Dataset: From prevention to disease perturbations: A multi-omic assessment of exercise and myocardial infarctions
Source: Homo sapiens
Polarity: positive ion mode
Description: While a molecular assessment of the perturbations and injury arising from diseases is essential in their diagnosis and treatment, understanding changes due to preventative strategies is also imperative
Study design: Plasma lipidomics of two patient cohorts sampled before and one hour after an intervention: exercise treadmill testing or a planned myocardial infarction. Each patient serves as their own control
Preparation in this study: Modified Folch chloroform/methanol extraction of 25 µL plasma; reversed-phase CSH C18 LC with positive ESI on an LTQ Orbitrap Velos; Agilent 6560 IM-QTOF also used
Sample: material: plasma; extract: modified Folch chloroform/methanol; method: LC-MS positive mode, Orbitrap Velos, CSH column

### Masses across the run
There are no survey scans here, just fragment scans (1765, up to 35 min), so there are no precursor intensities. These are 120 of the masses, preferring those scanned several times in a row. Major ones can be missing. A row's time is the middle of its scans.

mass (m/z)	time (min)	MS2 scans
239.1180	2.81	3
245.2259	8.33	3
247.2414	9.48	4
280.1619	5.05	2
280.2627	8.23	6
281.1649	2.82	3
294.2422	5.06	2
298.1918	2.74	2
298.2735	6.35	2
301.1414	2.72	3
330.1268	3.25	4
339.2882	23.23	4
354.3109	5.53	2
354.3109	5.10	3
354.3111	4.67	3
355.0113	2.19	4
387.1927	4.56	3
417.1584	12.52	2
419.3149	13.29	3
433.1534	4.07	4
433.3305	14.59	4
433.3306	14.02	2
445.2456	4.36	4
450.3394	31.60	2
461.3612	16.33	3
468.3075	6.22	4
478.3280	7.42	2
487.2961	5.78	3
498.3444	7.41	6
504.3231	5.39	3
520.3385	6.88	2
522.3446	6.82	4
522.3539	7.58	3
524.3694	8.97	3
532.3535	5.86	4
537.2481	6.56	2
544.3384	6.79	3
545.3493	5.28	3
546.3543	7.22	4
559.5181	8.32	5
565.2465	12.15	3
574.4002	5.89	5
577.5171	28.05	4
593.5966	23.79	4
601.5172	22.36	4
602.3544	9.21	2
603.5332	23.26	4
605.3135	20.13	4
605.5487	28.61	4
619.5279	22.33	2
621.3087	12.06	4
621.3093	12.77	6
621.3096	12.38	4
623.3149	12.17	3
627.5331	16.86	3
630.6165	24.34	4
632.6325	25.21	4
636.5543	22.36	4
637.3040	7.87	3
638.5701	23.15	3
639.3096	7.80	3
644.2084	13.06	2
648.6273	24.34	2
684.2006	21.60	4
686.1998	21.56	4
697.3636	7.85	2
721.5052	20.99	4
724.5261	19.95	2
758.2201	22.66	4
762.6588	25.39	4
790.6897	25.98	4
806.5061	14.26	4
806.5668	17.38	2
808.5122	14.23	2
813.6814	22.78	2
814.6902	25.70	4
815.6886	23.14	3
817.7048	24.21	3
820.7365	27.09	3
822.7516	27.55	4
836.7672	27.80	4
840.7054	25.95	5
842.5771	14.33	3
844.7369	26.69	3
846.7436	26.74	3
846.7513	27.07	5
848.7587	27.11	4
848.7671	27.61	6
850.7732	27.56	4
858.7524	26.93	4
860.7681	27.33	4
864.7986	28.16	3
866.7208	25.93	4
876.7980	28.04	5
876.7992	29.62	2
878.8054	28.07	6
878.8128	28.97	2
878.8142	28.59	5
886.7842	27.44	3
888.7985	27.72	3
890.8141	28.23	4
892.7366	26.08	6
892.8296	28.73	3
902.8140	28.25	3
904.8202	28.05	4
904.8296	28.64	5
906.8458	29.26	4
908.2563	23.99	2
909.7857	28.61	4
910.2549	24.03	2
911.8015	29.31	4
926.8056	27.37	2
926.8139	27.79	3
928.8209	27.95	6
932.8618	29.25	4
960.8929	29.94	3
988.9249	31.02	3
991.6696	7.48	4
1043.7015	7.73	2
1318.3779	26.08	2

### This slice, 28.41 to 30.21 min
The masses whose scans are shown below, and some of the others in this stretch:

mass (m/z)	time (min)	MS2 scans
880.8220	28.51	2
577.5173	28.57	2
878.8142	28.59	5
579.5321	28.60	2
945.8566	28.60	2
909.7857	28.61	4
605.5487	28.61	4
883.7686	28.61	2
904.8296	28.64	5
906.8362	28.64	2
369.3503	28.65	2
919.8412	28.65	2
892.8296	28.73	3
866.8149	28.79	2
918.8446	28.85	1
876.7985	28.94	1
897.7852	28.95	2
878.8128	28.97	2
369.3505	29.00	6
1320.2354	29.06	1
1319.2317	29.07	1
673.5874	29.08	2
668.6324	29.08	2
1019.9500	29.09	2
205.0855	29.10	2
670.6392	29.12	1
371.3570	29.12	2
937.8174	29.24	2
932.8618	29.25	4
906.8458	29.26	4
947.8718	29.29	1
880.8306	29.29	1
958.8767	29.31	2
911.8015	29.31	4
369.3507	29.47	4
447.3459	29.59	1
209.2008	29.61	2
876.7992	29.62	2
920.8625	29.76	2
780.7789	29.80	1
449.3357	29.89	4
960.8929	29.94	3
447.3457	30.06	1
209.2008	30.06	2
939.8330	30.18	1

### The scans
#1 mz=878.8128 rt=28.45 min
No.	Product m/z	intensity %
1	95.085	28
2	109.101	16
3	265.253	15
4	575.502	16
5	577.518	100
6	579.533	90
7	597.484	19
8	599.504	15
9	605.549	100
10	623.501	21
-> Level 3: TG 52:1 | C55H104O6 | [M+NH4]+.
Annotated peaks: 95.085: C7H11+ | 109.101: C8H13+ | 265.253: C18H33O+ | 577.518: C37H69O4+ | 579.533: C37H71O4+ | 605.549: C39H73O4+

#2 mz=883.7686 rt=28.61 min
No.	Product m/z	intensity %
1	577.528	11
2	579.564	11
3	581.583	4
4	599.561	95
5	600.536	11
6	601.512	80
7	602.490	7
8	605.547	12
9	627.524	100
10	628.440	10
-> Comes out with scan 1, and together they fit one molecule, C55H104O6, as [M+NH4]+ there and [M+Na]+ here. So this ion is probably C55H104NaO6+.

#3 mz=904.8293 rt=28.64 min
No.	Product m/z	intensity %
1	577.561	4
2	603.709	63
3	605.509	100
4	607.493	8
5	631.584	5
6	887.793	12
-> Best ion formula, uncertain: C57H110NO6+. A better scan would help confirm this.

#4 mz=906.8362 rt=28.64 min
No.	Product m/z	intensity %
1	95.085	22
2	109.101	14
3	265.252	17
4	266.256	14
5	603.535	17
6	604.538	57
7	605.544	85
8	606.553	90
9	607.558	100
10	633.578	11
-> Best ion formula, uncertain: C57H110NO6+. The selected precursor is its M+2 isotope peak.

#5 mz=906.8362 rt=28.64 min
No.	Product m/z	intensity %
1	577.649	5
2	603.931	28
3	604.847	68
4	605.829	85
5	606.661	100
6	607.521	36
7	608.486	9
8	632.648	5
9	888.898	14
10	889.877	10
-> Best ion formula, uncertain: C57H110NO6+. The selected precursor is its M+2 isotope peak.

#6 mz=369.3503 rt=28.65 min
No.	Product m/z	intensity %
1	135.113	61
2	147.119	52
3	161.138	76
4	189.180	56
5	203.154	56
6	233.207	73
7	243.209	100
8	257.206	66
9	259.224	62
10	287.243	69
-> Best ion formula, uncertain: C27H45+. A better scan would help confirm this. Much of the strong signal is not assigned to this ion.

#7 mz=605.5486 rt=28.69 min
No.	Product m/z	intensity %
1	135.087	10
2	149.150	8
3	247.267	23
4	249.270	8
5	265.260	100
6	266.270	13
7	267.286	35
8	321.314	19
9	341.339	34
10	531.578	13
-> Best ion formula, uncertain: C39H73O4+. A better scan would help confirm this.

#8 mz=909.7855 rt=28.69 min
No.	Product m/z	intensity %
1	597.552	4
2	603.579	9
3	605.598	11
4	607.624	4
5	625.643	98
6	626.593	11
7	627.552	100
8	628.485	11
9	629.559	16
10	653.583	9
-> Ion formula C57H106NaO6+; adduct and structure open. A better scan would help confirm this.

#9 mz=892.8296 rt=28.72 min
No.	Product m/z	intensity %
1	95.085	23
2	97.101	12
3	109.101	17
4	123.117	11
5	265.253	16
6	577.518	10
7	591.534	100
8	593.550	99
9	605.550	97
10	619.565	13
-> [M+NH4]+ of TG 53:1, C56H106O6 (rule-based lipid annotation).
Annotated peaks: 95.085: C7H11+ | 97.101: C7H13+ | 109.101: C8H13+ | 123.117: C9H15+ | 265.253: C18H33O+ | 577.518: C37H69O4+ | 591.534: C38H71O4+ | 593.550: C38H73O4+ | 605.550: C39H73O4+ | 619.565: C40H75O4+

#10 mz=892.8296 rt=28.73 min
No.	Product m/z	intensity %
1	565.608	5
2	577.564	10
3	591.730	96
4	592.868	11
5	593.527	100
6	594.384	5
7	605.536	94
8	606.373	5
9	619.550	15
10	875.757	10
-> Best ion formula, uncertain: C56H110NO6+.

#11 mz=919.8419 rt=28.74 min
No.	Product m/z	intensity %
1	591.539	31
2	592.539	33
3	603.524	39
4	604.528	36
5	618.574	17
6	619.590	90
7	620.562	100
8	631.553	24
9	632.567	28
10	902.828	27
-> Best ion formula, uncertain: C57H111N2O6+. (p = 0.71). Likely class: Fatty Acyls.
Annotated peaks: 604.528: C38H70NO4+ | 620.562: C39H74NO4+ | 631.553: C40H73NO4+•

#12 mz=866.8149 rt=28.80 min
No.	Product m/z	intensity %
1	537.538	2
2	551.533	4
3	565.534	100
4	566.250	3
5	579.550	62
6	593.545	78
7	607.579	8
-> Ion formula C54H108NO6+; adduct and structure open.

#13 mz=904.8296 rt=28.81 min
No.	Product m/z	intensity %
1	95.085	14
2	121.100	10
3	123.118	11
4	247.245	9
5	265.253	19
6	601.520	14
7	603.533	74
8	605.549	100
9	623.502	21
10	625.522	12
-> Level 3: TG 54:2 | C57H106O6 | [M+NH4]+. Sum composition; the individual chains are not resolved.
Annotated peaks: 95.085: C7H11+ | 121.100: C9H13+ | 123.118: C9H15+ | 265.253: C18H33O+ | 603.533: C39H71O4+ | 605.549: C39H73O4+

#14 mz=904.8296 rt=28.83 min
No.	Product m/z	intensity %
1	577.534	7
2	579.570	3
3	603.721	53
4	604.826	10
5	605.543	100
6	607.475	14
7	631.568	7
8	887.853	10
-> Ion formula C57H110NO6+; adduct and structure open.

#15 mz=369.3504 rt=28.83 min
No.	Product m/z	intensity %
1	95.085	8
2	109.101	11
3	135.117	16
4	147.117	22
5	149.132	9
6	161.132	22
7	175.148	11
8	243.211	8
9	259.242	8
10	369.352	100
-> Ion formula C27H45+; adduct and structure open. (p = 1.00). Likely class: Steroids and steroid derivatives.
Annotated peaks: 95.085: C7H11+ | 109.101: C8H13+ | 135.117: C10H15+ | 147.117: C11H15+ | 149.132: C11H17+ | 161.132: C12H17+ | 175.148: C13H19+ (loss of C14H26) | 243.211: C18H27+ (loss of C9H18) | 259.242: C19H31+ (loss of C8H14) | 369.352: precursor

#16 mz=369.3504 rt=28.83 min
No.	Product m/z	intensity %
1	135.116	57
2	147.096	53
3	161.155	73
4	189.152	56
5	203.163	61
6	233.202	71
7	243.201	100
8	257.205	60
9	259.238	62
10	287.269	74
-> Best ion formula, uncertain: C27H45+. A better scan would help confirm this. Much of the strong signal is not assigned to this ion.

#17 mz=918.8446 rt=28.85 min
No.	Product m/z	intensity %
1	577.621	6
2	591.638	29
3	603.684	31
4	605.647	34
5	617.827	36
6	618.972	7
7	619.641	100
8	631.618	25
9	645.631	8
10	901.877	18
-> Best ion formula, uncertain: C58H112NO6+.

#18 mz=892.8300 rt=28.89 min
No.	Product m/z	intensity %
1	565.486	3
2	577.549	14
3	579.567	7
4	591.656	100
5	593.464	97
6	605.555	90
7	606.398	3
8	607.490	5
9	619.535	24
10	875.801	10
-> Best ion formula, uncertain: C56H110NO6+.

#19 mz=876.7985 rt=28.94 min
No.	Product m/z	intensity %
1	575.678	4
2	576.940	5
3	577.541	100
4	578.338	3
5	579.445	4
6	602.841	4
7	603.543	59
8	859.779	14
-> Best ion formula, uncertain: C55H106NO6+. (p = 0.82)

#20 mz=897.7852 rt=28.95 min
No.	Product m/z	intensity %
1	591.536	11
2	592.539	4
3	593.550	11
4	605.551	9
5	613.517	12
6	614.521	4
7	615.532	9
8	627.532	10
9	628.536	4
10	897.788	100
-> Likely formula C56H106O6 ([M+Na]+, ion C56H106NaO6+). (p = 0.82). Likely class: Glycerolipids.
Annotated peaks: 591.536: C38H71O4+ | 593.550: C38H73O4+ | 605.551: C39H73O4+ | 613.517: C38H70NaO4+ | 627.532: C39H72NaO4+ | 897.788: precursor

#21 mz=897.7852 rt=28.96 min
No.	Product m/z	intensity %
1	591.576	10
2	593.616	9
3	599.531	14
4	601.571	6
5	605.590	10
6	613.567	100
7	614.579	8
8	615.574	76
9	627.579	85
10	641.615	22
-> Best ion formula, uncertain: C56H106NaO6+. A better scan would help confirm this.

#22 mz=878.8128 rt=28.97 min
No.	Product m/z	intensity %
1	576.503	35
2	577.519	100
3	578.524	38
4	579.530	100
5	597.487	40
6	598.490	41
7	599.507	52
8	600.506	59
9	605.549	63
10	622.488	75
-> triacylglycerol; TG 52:1; C55H104O6; [M+NH4]+. Only the total of carbons and double bonds is known.
Annotated peaks: 577.519: C37H69O4+ | 605.549: C39H73O4+

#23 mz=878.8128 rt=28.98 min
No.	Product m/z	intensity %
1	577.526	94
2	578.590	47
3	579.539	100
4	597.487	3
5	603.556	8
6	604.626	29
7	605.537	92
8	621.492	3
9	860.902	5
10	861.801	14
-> Ion formula C55H108NO6+; adduct and structure open.

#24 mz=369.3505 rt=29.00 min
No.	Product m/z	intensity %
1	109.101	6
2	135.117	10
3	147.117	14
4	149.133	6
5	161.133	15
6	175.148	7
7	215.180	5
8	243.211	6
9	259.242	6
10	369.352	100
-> Ion formula C27H45+; adduct and structure open. (p = 1.00). Likely class: Steroids and steroid derivatives.
Annotated peaks: 109.101: C8H13+ | 135.117: C10H15+ | 147.117: C11H15+ | 149.133: C11H17+ | 161.133: C12H17+ | 175.148: C13H19+ (loss of C14H26) | 215.180: C16H23+ (loss of C11H22) | 243.211: C18H27+ (loss of C9H18) | 259.242: C19H31+ (loss of C8H14) | 369.352: precursor

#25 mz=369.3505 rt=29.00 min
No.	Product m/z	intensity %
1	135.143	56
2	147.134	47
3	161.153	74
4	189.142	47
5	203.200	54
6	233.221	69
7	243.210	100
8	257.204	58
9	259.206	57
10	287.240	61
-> Best ion formula, uncertain: C27H45+. Much of the strong signal is not assigned to this ion.

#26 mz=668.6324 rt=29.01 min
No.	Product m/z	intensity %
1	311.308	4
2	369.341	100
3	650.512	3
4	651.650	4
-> Best ion formula, uncertain: C45H82NO2+.

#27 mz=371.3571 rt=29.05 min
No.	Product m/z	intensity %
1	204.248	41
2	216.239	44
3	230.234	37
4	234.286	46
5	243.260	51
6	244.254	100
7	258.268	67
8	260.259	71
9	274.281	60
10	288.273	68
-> Best ion formula, uncertain: C27H45+. The selected precursor is its M+2 isotope peak.

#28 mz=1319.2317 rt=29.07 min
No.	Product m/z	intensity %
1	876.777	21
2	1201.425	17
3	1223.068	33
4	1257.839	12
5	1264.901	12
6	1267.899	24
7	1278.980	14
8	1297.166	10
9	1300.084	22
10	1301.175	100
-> Ion formula C90H160NO4+; adduct and structure open. This ion alone may not settle the call.

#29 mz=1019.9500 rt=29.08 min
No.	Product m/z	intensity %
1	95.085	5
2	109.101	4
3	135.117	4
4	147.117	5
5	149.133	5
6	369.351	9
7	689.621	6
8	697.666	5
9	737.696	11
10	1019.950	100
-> Likely formula C72H122O2 ([M+H]+, ion C72H123O2+). A better scan would help confirm this. (p = 0.71).
Chance of each structure for C72H122O2 [M+H]+: CC(C)CCCC(C)C1CCC2C3CC=C4CC(CCCCCCCCC=CCCCCCCCC(=O)OC5CCC6(C)C(=CCC7C6CCC6(C)C(C(C)CCCC(C)C)CCC76)C5)CCC4(C)C3CCC12C (25%) | something else (75%)
Annotated peaks: 95.085: C7H11+ | 109.101: C8H13+ | 135.117: C10H15+ | 147.117: C11H15+ | 149.133: C11H17+ | 369.351: C27H45+ | 689.621: C48H81O2+ | 697.666: C51H85+ | 737.696: C54H89+ | 1019.950: precursor

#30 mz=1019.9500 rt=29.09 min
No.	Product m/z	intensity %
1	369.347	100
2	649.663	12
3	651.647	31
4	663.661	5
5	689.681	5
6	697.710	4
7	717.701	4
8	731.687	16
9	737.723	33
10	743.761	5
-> Best ion formula, uncertain: C72H123O2+. A better scan would help confirm this. Much of the strong signal is not assigned to this ion.

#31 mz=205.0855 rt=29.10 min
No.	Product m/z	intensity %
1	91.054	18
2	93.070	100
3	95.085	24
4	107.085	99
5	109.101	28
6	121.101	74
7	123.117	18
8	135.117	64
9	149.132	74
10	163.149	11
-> Ion formula C12H13O3+; adduct and structure open. (p = 0.97).
Annotated peaks: 91.054: C7H7+ (loss of C5H6O3) | 93.070: C7H9+ (loss of C5H4O3) | 107.085: C8H11+ (loss of C4H2O3) | 121.101: C9H13+ (loss of C3O3)

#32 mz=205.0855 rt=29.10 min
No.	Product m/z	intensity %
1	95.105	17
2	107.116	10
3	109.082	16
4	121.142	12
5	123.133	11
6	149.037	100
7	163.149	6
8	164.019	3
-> Best ion formula, uncertain: C12H13O3+. A better scan would help confirm this.

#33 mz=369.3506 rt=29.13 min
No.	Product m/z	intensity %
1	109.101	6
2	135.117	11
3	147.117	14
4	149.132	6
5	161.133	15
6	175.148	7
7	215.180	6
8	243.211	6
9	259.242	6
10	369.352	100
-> Ion formula C27H45+; adduct and structure open. (p = 1.00).
Annotated peaks: 109.101: C8H13+ | 135.117: C10H15+ | 147.117: C11H15+ | 149.132: C11H17+ | 161.133: C12H17+ | 175.148: C13H19+ (loss of C14H26) | 215.180: C16H23+ (loss of C11H22) | 243.211: C18H27+ (loss of C9H18) | 259.242: C19H31+ (loss of C8H14) | 369.352: precursor

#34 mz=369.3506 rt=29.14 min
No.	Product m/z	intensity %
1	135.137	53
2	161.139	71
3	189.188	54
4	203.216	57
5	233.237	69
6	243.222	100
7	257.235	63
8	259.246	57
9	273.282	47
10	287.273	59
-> Best ion formula, uncertain: C27H45+. A better scan would help confirm this. Much of the strong signal is not assigned to this ion.

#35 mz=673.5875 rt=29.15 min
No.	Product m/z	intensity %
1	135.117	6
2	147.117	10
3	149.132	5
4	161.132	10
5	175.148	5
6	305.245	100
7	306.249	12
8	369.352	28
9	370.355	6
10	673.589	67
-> Likely formula C45H78O2 ([M+Na]+, ion C45H78NaO2+). (p = 0.97). Likely class: Steroids and steroid derivatives.
Annotated peaks: 135.117: C10H15+ | 147.117: C11H15+ | 149.132: C11H17+ | 161.132: C12H17+ | 175.148: C13H19+ | 305.245: C18H34NaO2+ | 369.352: C27H45+ | 673.589: precursor

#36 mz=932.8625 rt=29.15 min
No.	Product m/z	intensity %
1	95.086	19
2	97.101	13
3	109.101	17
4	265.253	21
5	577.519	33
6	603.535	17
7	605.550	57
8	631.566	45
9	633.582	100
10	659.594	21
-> Lipid: TG 56:2 (C59H110O6, [M+NH4]+). Only the total of carbons and double bonds is known.
Annotated peaks: 95.086: C7H11+ | 97.101: C7H13+ | 109.101: C8H13+ | 265.253: C18H33O+ | 577.519: C37H69O4+ | 603.535: C39H71O4+ | 605.550: C39H73O4+ | 631.566: C41H75O4+ | 633.582: C41H77O4+

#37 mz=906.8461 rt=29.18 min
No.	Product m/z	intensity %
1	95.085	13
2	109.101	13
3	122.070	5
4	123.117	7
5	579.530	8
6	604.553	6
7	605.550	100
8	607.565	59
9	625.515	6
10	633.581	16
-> Lipid: TG 54:1 (C57H108O6, [M+NH4]+).
Annotated peaks: 95.085: C7H11+ | 109.101: C8H13+ | 123.117: C9H15+ | 604.553: C35H74NO6+ | 605.550: C39H73O4+ | 607.565: C39H75O4+ | 633.581: C41H77O4+

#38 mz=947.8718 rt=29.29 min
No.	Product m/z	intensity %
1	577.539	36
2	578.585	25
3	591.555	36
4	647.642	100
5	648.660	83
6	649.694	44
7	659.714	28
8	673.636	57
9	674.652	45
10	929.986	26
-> Best ion formula, uncertain: C59H115N2O6+. A better scan would help confirm this.

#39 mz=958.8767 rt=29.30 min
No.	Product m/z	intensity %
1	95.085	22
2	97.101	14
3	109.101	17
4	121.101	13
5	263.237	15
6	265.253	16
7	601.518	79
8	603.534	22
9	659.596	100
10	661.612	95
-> Level 3: TG 58:3 | C61H112O6 | [M+NH4]+.
Annotated peaks: 95.085: C7H11+ | 97.101: C7H13+ | 109.101: C8H13+ | 121.101: C9H13+ | 263.237: C18H31O+ | 265.253: C18H33O+ | 601.518: C39H69O4+ | 603.534: C39H71O4+ | 659.596: C43H79O4+ | 661.612: C43H81O4+

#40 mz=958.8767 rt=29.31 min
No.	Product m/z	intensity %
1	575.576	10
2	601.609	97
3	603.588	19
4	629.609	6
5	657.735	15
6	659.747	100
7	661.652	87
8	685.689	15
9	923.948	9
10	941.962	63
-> Ion formula C61H116NO6+; adduct and structure open. A better scan would help confirm this.

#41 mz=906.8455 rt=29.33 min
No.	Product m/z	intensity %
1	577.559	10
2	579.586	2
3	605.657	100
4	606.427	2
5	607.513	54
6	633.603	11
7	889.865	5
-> Best ion formula, uncertain: C57H112NO6+. (p = 0.70).
Annotated peaks: 605.657: C42H85O+

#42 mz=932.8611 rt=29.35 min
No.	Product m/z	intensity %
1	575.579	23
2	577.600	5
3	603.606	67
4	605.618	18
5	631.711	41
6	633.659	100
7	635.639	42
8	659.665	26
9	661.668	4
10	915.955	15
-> Ion formula C59H114NO6+; adduct and structure open. A better scan would help confirm this.

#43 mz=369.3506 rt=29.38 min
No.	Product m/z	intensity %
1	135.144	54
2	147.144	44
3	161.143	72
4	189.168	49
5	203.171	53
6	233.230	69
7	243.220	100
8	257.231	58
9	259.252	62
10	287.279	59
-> Ion formula C27H45+; adduct and structure open. A better scan would help confirm this. Much of the strong signal is not assigned to this ion.

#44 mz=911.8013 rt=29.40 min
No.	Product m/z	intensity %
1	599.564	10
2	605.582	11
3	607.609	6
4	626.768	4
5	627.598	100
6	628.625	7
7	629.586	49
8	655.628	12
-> This mass peaks at the same time as that of scan 37, and together they fit one molecule, C57H108O6, as [M+NH4]+ there and [M+Na]+ here. The ion is then C57H108NaO6+.

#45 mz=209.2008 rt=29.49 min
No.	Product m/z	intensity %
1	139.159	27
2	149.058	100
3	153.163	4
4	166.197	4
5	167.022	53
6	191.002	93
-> Ion formula C13H25N2+; adduct and structure open. A better scan would help confirm this. Much of the strong signal is not assigned to this ion.

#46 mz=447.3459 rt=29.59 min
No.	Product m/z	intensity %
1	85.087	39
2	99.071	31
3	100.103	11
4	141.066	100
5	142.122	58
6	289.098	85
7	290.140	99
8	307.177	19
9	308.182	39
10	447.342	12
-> Best ion formula, uncertain: C28H47O4+. A better scan would help confirm this. Much of the strong signal is not assigned to this ion.

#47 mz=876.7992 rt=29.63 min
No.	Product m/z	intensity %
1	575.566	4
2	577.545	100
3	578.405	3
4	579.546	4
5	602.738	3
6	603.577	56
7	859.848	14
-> Ion formula C55H106NO6+; adduct and structure open. A better scan would help confirm this.

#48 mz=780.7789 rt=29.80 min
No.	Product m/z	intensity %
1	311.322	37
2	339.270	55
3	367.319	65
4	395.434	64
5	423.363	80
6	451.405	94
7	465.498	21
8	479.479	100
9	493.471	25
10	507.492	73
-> Best ion formula, uncertain: C50H102NO4+.

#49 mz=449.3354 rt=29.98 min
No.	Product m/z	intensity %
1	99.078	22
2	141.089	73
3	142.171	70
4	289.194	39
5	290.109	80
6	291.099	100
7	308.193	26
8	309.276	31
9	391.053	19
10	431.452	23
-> Best ion formula, uncertain: C26H45N2O4+. A better scan would help confirm this. Much of the strong signal is not assigned to this ion.

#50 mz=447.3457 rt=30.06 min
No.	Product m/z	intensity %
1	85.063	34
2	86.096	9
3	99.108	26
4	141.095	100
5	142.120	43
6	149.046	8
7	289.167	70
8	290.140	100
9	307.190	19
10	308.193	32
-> Best ion formula, uncertain: C28H47O4+. A better scan would help confirm this. Much of the strong signal is not assigned to this ion.

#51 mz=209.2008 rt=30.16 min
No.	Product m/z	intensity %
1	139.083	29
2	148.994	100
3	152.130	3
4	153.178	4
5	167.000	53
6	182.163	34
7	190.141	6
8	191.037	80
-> Ion formula C13H25N2+; adduct and structure open. A better scan would help confirm this. Much of the strong signal is not assigned to this ion.

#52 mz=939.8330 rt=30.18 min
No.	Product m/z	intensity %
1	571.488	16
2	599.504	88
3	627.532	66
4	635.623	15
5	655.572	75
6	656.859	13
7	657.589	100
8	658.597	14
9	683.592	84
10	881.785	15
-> Best ion formula, uncertain: C61H111O6+.

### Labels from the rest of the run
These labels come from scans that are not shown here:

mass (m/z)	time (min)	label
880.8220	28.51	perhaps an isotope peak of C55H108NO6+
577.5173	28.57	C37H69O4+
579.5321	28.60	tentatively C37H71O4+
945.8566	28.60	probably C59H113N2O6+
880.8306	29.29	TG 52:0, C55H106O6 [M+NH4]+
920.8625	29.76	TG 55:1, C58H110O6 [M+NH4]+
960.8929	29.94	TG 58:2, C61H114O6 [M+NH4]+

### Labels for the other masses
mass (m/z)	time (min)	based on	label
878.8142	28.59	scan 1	TG 52:1, C55H104O6 [M+NH4]+
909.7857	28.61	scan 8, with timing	probably [M+Na]+ of the molecule that gives 904.8296 (TG 54:2)
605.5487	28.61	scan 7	tentatively C39H73O4+
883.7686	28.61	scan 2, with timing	probably [M+Na]+ of the molecule that gives 878.8142 (TG 52:1)
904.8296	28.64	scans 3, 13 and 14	TG 54:2, C57H106O6 [M+NH4]+
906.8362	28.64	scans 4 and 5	perhaps an isotope peak of C57H110NO6+
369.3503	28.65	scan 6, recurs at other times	tentatively C27H45+ (the spectrum may be mixed) (perhaps background, or a peak's tail)
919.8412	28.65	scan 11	tentatively C57H111N2O6+
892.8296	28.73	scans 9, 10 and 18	TG 53:1, C56H106O6 [M+NH4]+
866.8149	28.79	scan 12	probably C54H108NO6+
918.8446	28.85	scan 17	tentatively C58H112NO6+
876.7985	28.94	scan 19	tentatively C55H106NO6+
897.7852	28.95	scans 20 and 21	probably C56H106O6 [M+Na]+
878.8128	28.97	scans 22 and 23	TG 52:1, C55H104O6 [M+NH4]+
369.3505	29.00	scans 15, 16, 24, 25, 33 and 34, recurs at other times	C27H45+ (perhaps background, or a peak's tail)
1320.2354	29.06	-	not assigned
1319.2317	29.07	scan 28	probably C90H160NO4+
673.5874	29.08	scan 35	probably C45H78O2 [M+Na]+
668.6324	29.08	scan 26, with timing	probably [M+NH4]+ of the molecule that gives 673.5874 (C45H78O2)
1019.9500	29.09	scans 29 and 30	probably C72H122O2 [M+H]+
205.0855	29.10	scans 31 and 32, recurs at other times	C12H13O3+ (perhaps background, or a peak's tail)
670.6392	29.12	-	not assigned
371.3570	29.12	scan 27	perhaps an isotope peak of C27H45+
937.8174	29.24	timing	probably [M+Na]+ of the molecule that gives 932.8618 (TG 56:2)
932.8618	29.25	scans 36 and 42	TG 56:2, C59H110O6 [M+NH4]+
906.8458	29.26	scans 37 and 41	TG 54:1, C57H108O6 [M+NH4]+
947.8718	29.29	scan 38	tentatively C59H115N2O6+
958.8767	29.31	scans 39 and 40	TG 58:3, C61H112O6 [M+NH4]+
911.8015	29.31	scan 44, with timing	probably [M+Na]+ of the molecule that gives 906.8458 (TG 54:1)
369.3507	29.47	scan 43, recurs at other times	probably C27H45+ (the spectrum may be mixed) (perhaps background, or a peak's tail)
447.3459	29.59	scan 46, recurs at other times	tentatively C28H47O4+ (the spectrum may be mixed) (perhaps background, or a peak's tail)
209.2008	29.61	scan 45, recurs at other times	probably C13H25N2+ (the spectrum may be mixed) (perhaps background, or a peak's tail)
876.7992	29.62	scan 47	probably C55H106NO6+
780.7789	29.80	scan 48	tentatively C50H102NO4+
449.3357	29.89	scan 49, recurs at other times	tentatively C26H45N2O4+ (the spectrum may be mixed) (perhaps background, or a peak's tail)
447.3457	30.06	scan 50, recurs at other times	tentatively C28H47O4+ (the spectrum may be mixed) (perhaps background, or a peak's tail)
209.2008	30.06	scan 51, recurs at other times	probably C13H25N2+ (the spectrum may be mixed) (perhaps background, or a peak's tail)
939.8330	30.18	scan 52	tentatively C61H111O6+

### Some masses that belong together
- At 28.59 min, 2 masses probably come from one molecule, TG 52:1 (C55H104O6): 878.8142 [M+NH4]+ and 883.7686 [M+Na]+.
- At 28.64 min, 2 masses probably come from one molecule, TG 54:2 (C57H106O6): 904.8296 [M+NH4]+ and 909.7857 [M+Na]+.
- At 29.08 min, 2 masses probably come from one molecule, C45H78O2: 673.5874 [M+Na]+ and 668.6324 [M+NH4]+.
- At 29.25 min, 2 masses probably come from one molecule, TG 56:2 (C59H110O6): 932.8618 [M+NH4]+ and 937.8174 [M+Na]+.
- At 29.26 min, 2 masses probably come from one molecule, TG 54:1 (C57H108O6): 906.8458 [M+NH4]+ and 911.8015 [M+Na]+.